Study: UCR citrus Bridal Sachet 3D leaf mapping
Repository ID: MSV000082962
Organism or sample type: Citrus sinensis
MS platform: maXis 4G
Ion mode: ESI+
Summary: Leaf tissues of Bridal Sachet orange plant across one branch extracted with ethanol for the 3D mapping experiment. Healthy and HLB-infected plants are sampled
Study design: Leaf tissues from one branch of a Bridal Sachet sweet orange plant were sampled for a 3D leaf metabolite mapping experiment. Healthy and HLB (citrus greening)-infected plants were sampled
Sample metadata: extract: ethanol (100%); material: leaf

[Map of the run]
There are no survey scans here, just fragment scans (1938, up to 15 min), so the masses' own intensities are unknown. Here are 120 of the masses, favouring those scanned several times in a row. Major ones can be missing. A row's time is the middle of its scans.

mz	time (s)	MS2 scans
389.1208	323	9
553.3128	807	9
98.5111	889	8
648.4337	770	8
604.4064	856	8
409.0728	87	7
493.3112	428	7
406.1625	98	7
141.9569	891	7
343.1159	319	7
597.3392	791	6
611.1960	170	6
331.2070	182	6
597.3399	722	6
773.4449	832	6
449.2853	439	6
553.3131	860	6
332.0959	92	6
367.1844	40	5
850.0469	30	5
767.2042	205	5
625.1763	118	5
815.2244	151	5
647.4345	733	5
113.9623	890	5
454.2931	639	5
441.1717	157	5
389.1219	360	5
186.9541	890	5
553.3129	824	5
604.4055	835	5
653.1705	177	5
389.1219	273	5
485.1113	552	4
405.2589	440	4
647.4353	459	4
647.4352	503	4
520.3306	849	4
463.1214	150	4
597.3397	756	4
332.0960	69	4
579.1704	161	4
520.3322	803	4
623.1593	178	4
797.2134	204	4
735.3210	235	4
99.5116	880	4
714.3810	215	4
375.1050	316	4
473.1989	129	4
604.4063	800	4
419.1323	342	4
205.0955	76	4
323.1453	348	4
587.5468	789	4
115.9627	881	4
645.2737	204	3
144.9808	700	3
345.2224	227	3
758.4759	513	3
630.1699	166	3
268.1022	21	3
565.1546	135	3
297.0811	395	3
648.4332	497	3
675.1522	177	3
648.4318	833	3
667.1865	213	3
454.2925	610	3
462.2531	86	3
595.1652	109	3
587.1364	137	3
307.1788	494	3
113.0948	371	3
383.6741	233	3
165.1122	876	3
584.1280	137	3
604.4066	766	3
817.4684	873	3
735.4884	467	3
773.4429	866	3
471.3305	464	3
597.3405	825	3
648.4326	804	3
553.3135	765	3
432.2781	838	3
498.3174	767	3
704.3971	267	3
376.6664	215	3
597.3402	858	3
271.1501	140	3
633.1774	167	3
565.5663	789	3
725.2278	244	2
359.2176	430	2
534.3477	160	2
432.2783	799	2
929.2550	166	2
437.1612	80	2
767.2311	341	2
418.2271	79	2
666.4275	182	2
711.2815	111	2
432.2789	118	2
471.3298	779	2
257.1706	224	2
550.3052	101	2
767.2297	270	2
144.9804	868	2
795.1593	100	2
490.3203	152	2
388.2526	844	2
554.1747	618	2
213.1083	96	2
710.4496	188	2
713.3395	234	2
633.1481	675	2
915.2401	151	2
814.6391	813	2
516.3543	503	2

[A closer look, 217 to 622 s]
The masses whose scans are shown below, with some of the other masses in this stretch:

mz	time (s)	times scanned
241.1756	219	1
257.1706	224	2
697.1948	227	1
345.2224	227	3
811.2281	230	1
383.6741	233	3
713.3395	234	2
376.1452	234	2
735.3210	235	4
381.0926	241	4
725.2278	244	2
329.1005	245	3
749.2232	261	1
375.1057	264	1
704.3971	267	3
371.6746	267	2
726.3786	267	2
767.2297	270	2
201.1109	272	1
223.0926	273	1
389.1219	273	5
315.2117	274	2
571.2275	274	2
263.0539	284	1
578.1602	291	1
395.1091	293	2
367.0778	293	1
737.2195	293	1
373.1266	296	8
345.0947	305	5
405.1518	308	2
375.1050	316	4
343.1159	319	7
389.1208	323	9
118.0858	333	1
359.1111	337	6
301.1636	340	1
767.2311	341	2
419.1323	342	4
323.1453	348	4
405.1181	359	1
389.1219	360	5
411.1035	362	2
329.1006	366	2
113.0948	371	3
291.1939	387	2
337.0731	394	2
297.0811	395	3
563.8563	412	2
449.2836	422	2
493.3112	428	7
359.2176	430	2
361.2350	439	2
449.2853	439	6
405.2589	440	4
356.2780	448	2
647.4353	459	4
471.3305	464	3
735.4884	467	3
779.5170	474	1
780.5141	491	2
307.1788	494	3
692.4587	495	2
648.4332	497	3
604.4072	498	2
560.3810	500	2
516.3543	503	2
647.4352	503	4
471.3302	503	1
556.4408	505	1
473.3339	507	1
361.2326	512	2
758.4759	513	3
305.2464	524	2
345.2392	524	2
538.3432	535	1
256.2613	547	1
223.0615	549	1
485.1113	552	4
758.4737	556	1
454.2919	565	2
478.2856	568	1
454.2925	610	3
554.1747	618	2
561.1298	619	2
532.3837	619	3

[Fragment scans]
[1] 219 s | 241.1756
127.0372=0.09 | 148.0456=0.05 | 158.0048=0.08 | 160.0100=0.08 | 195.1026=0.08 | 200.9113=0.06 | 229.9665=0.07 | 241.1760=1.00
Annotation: Composition C12H26NaO3+; not identified further. This ion alone may not settle the call.

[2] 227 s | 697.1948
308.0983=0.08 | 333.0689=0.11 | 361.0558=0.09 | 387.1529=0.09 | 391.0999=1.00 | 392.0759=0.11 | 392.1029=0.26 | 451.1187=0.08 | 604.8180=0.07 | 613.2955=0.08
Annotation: Tentatively COc1cc(-c2oc3c(OC)c(O)c(OC)c(OC)c3c(=O)c2OC2OC(COC(=O)CC(C)(O)CC(=O)O)C(O)C(O)C2O)ccc1O or a related isomer (C31H36O18, [M+H]+). A better scan would help confirm this.
Ranked candidates for C31H36O18 [M+H]+: COc1cc(-c2oc3c(OC)c(O)c(OC)c(OC)c3c(=O)c2OC2OC(COC(=O)CC(C)(O)CC(=O)O)C(O)C(O)C2O)ccc1O 39%; other 61%
Annotated peaks: 451.1187: C21H23O11+; 391.0999: C19H19O9+; 361.0558: C17H13O9+

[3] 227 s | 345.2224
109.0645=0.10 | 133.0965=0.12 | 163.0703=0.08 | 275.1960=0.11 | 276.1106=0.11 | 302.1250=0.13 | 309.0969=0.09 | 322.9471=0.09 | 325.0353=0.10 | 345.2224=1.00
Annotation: Tentative composition C16H34NaO6+. This ion alone may not settle the call.

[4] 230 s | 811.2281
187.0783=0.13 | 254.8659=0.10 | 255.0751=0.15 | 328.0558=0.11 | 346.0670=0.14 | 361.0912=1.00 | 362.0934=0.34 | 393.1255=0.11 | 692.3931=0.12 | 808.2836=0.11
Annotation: Tentative composition C36H43O21+. A better scan would help confirm this.
Annotated peaks: 361.0912: C18H17O8+

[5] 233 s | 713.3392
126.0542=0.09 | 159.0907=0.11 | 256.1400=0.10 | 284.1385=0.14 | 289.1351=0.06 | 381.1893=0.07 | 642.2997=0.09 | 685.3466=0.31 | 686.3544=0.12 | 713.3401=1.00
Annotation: C37H45N8O7+; most likely C37H44N8O7 as [M+H]+. No structure assigned. Likely class: Carboxylic acids and derivatives. A better scan would help confirm this.
Ranked candidates for C37H44N8O7 [M+H]+: CC1NC(=O)CNC(=O)CNC(=O)C(Cc2ccccc2)NC(=O)C(Cc2c[nH]c3ccccc23)NC(=O)C2CCCN2C(=O)C2CCCN2C1=O (in silico) 19%; other 81%
Annotated peaks: 713.3401: C37H45N8O7+ (precursor); 685.3466: C36H45N8O6+ (CO lost); 642.2997: C34H40N7O6+ (C3H5NO lost); 284.1385: C16H18N3O2+; 159.0907: C10H11N2+; 126.0542: C6H8NO2+

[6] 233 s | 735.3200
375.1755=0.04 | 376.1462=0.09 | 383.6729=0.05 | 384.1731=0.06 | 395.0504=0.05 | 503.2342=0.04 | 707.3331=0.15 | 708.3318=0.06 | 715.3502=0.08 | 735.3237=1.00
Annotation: Elutes with scan 5, and together they fit one molecule, C37H44N8O7, as [M+H]+ there and [M+Na]+ here. The ion is then C37H44N8NaO7+.

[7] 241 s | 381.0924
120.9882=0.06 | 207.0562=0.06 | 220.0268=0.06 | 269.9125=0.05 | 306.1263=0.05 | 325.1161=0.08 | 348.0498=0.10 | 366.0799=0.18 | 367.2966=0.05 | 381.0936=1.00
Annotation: Composition C19H18NaO7+; not identified further. A better scan would help confirm this.

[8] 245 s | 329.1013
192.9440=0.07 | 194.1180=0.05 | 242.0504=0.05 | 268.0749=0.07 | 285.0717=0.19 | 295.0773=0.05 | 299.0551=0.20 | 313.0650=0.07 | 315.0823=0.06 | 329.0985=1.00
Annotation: C18H17O6+; most likely C18H16O6 as [M+H]+. No structure assigned.

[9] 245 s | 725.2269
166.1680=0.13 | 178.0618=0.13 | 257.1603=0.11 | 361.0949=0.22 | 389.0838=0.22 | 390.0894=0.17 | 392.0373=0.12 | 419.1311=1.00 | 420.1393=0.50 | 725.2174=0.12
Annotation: Tentative composition C33H41O18+.
Ranked candidates for C33H40O18 [M+H]+: Natsudaidain 3-(4-O-3-hydroxy-3-methylglutaroylglucoside), COc1ccc(-c2oc3c(OC)c(OC)c(OC)c(OC)c3c(=O)c2OC2OC(CO)C(OC(=O)CC(C)(O)CC(=O)O)C(O)C2O)cc1OC 10%; COc1ccc(-c2oc3c(OC)c(OC)c(OC)c(OC)c3c(=O)c2OC2OC(COC(=O)CC(C)(O)CC(=O)O)C(O)C(O)C2O)cc1OC 5%; other 85%
Annotated peaks: 725.2174: C33H41O18+ (precursor); 419.1311: C21H23O9+; 389.0838: C19H17O9+; 361.0949: C11H21O13+

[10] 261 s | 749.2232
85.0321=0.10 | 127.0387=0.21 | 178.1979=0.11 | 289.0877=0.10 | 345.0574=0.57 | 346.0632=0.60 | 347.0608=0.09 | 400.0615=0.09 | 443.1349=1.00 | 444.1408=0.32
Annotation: Tentative composition C33H42NaO18+. A better scan would help confirm this.
Annotated peaks: 127.0387: C6H7O3+

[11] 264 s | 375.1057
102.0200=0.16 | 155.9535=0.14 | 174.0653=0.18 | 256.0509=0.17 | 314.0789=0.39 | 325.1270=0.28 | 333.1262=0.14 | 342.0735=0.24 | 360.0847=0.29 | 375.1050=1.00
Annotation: C19H19O8+; most likely C19H18O8 as [M+H]+. No structure assigned.

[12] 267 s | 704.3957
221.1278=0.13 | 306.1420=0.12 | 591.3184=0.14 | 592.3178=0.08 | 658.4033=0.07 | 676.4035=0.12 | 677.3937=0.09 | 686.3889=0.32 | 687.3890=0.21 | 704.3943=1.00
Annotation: C34H54N7O9+; most likely C34H53N7O9 as [M+H]+. No structure assigned. Likely class: Carboxylic acids and derivatives. A better scan would help confirm this.
Annotated peaks: 704.3943: C34H54N7O9+ (precursor); 686.3889: C34H52N7O8+ (H2O lost); 676.4035: C33H54N7O8+ (CO lost); 591.3184: C33H43N4O6+; 221.1278: C12H17N2O2+

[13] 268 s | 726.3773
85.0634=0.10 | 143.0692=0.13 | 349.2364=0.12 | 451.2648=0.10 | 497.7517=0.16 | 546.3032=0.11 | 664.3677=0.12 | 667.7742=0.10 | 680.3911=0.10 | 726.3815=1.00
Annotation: Elutes with scan 12, and together they fit one molecule, C34H53N7O9, as [M+H]+ there and [M+Na]+ here. That would make the ion C34H53N7NaO9+.
Annotated peaks: 726.3815: C34H53N7NaO9+ (precursor); 143.0692: C7H11O3+

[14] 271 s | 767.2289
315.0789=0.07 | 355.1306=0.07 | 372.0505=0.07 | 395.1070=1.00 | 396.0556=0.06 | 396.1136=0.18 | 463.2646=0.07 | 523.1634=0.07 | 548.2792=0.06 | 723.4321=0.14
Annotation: Composition C40H40NaO14+; not identified further. A better scan would help confirm this.
Annotated peaks: 463.2646: C33H35O2+

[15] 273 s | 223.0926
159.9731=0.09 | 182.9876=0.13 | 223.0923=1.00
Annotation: Composition C10H16NaO4+; not identified further. This ion alone may not settle the call.

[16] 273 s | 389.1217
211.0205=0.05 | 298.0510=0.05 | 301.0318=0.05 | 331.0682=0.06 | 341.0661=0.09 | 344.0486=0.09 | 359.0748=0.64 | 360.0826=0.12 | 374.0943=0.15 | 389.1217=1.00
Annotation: C20H21O8+; most likely C20H20O8 as [M+H]+. No structure assigned.
Annotated peaks: 389.1217: C20H21O8+ (precursor); 359.0748: C18H15O8+ (C2H6 lost); 341.0661: C18H13O7+; 301.0318: C15H9O7+ (C5H12O lost)

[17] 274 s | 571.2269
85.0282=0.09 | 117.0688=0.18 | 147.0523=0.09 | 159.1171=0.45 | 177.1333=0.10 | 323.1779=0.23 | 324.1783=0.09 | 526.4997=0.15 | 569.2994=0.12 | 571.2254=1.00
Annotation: By mass alone: 159.1171 C12H15+, 85.0282 C4H5O2+. No formula scored well. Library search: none.

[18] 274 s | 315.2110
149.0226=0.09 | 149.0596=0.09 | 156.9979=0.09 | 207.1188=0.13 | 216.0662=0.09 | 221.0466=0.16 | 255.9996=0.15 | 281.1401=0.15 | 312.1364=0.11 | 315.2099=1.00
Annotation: Composition C15H32NaO5+; not identified further. This ion alone may not settle the call.

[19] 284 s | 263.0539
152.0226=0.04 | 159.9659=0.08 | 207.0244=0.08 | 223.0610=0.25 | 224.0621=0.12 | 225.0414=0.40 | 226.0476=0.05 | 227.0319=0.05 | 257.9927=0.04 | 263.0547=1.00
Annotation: Likely siloxane background ion. A better scan would help confirm this.

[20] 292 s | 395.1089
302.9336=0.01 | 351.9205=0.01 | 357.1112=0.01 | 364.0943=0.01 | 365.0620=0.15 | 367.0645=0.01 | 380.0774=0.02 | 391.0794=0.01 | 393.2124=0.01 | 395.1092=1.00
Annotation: Tentative composition C20H20NaO7+.
Annotated peaks: 395.1092: C20H20NaO7+ (precursor); 365.0620: C18H14NaO7+ (C2H6 lost)

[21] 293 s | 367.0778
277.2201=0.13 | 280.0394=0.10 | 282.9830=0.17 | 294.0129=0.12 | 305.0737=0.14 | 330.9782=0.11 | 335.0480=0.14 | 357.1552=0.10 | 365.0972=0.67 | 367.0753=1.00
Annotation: Tentative composition C18H16NaO7+. This ion alone may not settle the call.

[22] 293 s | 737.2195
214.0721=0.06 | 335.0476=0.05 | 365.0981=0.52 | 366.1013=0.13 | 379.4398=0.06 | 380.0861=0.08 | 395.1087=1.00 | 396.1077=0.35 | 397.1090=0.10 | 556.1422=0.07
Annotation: Tentative composition C32H42NaO18+. A better scan would help confirm this.

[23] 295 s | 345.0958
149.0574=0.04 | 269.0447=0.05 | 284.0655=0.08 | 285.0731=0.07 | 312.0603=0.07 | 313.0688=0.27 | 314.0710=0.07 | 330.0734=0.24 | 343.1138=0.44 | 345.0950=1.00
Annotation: Composition C18H17O7+; not identified further.
Annotated peaks: 345.0950: C18H17O7+ (precursor); 313.0688: C17H13O6+ (CH4O lost); 285.0731: C16H13O5+ (C2H4O2 lost); 269.0447: C15H9O5+ (C3H8O2 lost)

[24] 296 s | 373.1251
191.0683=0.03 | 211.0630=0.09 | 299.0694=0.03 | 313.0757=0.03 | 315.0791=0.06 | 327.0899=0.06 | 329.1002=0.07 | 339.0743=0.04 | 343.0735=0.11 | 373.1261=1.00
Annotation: Composition C20H21O7+; not identified further. A better scan would help confirm this.

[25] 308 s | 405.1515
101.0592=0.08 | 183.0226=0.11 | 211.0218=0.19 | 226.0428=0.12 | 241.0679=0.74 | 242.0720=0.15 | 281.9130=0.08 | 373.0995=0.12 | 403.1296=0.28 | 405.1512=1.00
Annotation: C21H25O8+; most likely C21H24O8 as [M+H]+. No structure assigned. A better scan would help confirm this.
Ranked candidates for C21H24O8 [M+H]+: Citromitin, COc1ccc(C2CC(=O)c3c(OC)c(OC)c(OC)c(OC)c3O2)cc1OC 37%; COc1c(C)cc(C2CC(=O)c3c(OC)c(OC)c(OC)c(OC)c3O2)cc1O 5%; COc1ccc(C=CC(=O)c2c(O)c(OC)c(OC)c(OC)c2OC)cc1OC 5%; other 53%
Annotated peaks: 405.1512: C21H25O8+ (precursor); 241.0679: C11H13O6+; 211.0218: C9H7O6+; 101.0592: C5H9O2+

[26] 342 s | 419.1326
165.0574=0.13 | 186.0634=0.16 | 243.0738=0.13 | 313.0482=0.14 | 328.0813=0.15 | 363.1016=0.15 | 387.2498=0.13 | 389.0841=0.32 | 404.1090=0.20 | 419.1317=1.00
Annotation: Composition C21H23O9+; not identified further. A better scan would help confirm this.

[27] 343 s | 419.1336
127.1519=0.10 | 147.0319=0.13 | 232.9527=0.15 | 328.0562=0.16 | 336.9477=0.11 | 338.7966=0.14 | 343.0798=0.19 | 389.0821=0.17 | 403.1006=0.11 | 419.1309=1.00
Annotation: C21H23O9+; most likely C21H22O9 as [M+H]+. No structure assigned.
Ranked candidates for C21H22O9 [M+H]+: Natsudaidain, COc1ccc(-c2oc3c(OC)c(OC)c(OC)c(OC)c3c(=O)c2O)cc1OC 19%; COc1cc(-c2oc3cc(OC)c(OC)c(OC)c3c(=O)c2O)cc(OC)c1OC 5%; 5-Hydroxy-3,6,7,2',4',5'-hexamethoxyflavone, COc1cc(OC)c(-c2oc3cc(OC)c(OC)c(O)c3c(=O)c2OC)cc1OC 4%; 8-Hydroxy-3,5,7,3',4',5'-hexamethoxyflavone, COc1cc(-c2oc3c(O)c(OC)cc(OC)c3c(=O)c2OC)cc(OC)c1OC 4%; other 68%
Annotated peaks: 419.1309: C21H23O9+ (precursor); 403.1006: C20H19O9+ (CH4 lost); 389.0821: C19H17O9+ (C2H6 lost); 343.0798: C18H15O7+ (C3H8O2 lost)

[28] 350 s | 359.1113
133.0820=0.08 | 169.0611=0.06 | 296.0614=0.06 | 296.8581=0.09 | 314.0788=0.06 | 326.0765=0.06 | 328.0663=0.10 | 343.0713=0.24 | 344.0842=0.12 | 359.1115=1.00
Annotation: Tentative composition C19H19O7+. A better scan would help confirm this.

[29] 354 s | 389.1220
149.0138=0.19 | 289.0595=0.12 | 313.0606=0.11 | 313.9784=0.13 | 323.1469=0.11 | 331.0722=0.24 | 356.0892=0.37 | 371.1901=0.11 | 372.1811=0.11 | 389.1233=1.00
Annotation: Composition C20H21O8+; not identified further. A better scan would help confirm this.

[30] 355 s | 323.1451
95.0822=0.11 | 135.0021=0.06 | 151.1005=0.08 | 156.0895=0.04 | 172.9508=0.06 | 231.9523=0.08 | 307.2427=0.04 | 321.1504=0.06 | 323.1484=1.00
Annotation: Composition C15H24NaO6+; not identified further. This ion alone may not settle the call.

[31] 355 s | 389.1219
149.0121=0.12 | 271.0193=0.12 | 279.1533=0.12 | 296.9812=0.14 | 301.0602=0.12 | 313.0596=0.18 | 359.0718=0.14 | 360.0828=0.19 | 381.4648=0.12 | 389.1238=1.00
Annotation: Tentative composition C20H21O8+. A better scan would help confirm this.

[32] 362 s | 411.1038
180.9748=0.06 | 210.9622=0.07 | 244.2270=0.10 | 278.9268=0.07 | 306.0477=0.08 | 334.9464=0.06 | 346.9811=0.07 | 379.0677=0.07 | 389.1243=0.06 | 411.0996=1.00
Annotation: Tentative composition C20H20NaO8+. A better scan would help confirm this.

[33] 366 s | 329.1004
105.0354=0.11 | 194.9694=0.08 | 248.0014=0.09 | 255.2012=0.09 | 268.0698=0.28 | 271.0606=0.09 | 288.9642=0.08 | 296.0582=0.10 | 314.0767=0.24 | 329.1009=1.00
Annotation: Composition C18H17O6+; not identified further. A better scan would help confirm this.

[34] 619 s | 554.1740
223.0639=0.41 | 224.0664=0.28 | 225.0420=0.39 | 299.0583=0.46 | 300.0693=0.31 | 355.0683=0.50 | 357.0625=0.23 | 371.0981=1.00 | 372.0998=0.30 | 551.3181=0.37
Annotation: Likely siloxane background ion.

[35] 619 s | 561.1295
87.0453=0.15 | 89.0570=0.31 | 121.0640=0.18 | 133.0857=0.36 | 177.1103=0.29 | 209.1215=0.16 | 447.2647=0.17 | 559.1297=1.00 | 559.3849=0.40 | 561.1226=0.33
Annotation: By mass alone: 87.0453 C4H7O2+. No formula scored well. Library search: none.

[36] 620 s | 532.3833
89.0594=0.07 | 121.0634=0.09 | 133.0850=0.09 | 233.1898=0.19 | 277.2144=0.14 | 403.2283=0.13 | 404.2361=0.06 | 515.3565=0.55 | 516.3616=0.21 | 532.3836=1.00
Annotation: [M+NH4]+ of C28H50O8, probably CC(C)(C)CC(C)(C)c1ccc(OCCOCCOCCOCCOCCOCCOCCO)cc1.
Ranked candidates for C28H50O8 [M+NH4]+: CC(C)(C)CC(C)(C)c1ccc(OCCOCCOCCOCCOCCOCCOCCO)cc1 75%; CCCCCC(C)(C)c1ccc(OCCOCCOCCOCCOCCOCCOCCO)cc1 4%; other 21%
Annotated peaks: 532.3836: C28H54NO8+ (precursor); 515.3565: C28H51O8+ (NH3 lost); 403.2283: C20H35O8+ from *c1ccc(OCCOCCOCCOCCOCCOCCOCCO)cc1; 277.2144: C18H29O2+ from *CCOCCOc1ccc(C(C)(C)CC(C)(C)C)cc1; 233.1898: C16H25O+ from *CCOc1ccc(C(C)(C)CC(C)(C)C)cc1; 121.0634: C8H9O+

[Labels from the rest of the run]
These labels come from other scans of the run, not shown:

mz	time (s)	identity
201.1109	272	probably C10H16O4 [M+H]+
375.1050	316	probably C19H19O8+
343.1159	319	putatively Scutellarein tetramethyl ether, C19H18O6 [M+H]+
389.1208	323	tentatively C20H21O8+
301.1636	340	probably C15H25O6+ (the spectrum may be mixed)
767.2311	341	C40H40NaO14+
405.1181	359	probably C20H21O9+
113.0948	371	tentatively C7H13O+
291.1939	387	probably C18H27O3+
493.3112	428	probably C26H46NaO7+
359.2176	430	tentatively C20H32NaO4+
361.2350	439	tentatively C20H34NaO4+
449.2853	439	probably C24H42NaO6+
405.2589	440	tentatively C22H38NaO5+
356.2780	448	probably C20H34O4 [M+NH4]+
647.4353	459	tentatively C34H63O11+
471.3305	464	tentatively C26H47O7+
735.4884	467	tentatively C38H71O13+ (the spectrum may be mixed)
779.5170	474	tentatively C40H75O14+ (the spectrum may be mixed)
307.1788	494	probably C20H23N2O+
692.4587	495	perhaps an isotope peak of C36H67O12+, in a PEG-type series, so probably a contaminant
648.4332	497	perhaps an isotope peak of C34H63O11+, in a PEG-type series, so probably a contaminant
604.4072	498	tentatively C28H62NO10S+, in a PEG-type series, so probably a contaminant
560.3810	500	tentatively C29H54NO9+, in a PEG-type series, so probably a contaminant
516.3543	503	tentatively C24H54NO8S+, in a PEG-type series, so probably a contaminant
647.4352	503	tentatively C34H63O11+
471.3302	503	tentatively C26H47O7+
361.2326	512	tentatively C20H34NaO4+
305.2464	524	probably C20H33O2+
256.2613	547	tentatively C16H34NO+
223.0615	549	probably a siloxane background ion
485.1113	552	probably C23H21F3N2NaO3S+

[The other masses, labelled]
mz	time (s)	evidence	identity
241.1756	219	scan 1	probably C12H26NaO3+
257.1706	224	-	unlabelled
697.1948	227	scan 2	tentatively COc1cc(-c2oc3c(OC)c(O)c(OC)c(OC)c3c(=O)c2OC2OC(COC(=O)CC(C)(O)CC(=O)O)C(O)C(O)C2O)ccc1O or an isomer, C31H36O18 [M+H]+
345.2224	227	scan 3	tentatively C16H34NaO6+
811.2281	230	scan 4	tentatively C36H43O21+
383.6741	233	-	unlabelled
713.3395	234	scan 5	probably C37H44N8O7 [M+H]+
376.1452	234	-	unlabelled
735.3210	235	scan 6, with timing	probably [M+Na]+ of the molecule that gives 713.3395 (C37H44N8O7)
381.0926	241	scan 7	probably C19H18NaO7+
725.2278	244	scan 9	tentatively C33H41O18+
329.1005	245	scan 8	probably C18H16O6 [M+H]+
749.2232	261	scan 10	tentatively C33H42NaO18+
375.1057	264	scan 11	probably C19H18O8 [M+H]+
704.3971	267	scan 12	probably C34H53N7O9 [M+H]+
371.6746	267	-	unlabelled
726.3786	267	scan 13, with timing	probably [M+Na]+ of the molecule that gives 704.3971 (C34H53N7O9)
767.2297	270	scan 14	probably C40H40NaO14+
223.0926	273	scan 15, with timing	probably [M+Na]+ of the molecule that gives 201.1109 (C10H16O4)
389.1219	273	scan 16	probably C20H20O8 [M+H]+
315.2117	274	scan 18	probably C15H32NaO5+
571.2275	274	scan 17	unlabelled
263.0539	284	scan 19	probably a siloxane background ion
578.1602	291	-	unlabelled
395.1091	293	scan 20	tentatively C20H20NaO7+
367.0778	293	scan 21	tentatively C18H16NaO7+
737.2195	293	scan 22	tentatively C32H42NaO18+
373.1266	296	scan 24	probably C20H21O7+
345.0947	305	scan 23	C18H17O7+
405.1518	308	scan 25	probably C21H24O8 [M+H]+
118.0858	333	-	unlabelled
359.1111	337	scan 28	tentatively C19H19O7+
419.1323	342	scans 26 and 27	probably C21H22O9 [M+H]+
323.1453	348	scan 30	probably C15H24NaO6+
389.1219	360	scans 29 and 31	probably C20H21O8+
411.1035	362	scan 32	tentatively C20H20NaO8+
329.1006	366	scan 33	probably C18H17O6+
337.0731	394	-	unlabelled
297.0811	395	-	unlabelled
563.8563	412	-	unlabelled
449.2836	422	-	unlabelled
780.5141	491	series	probably a PEG-type polymer or detergent, one of a series 44.026 Da apart in neutral mass
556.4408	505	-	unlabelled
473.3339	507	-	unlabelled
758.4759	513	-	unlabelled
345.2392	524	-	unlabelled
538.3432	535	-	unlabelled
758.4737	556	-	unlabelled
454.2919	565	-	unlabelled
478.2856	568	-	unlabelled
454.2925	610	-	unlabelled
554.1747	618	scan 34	probably a siloxane background ion
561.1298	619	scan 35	unlabelled
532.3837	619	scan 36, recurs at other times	likely CC(C)(C)CC(C)(C)c1ccc(OCCOCCOCCOCCOCCOCCOCCO)cc1, C28H50O8 [M+NH4]+, usually a lab contaminant (perhaps background, or a peak's tail)

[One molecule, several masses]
- At 234 s, 2 masses probably come from one molecule, C37H44N8O7: 713.3395 [M+H]+ and 735.3210 [M+Na]+.
- At 267 s, 2 masses probably come from one molecule, C34H53N7O9: 704.3971 [M+H]+ and 726.3786 [M+Na]+.
- At 272 s, 2 masses probably come from one molecule, C10H16O4: 201.1109 [M+H]+ and 223.0926 [M+Na]+.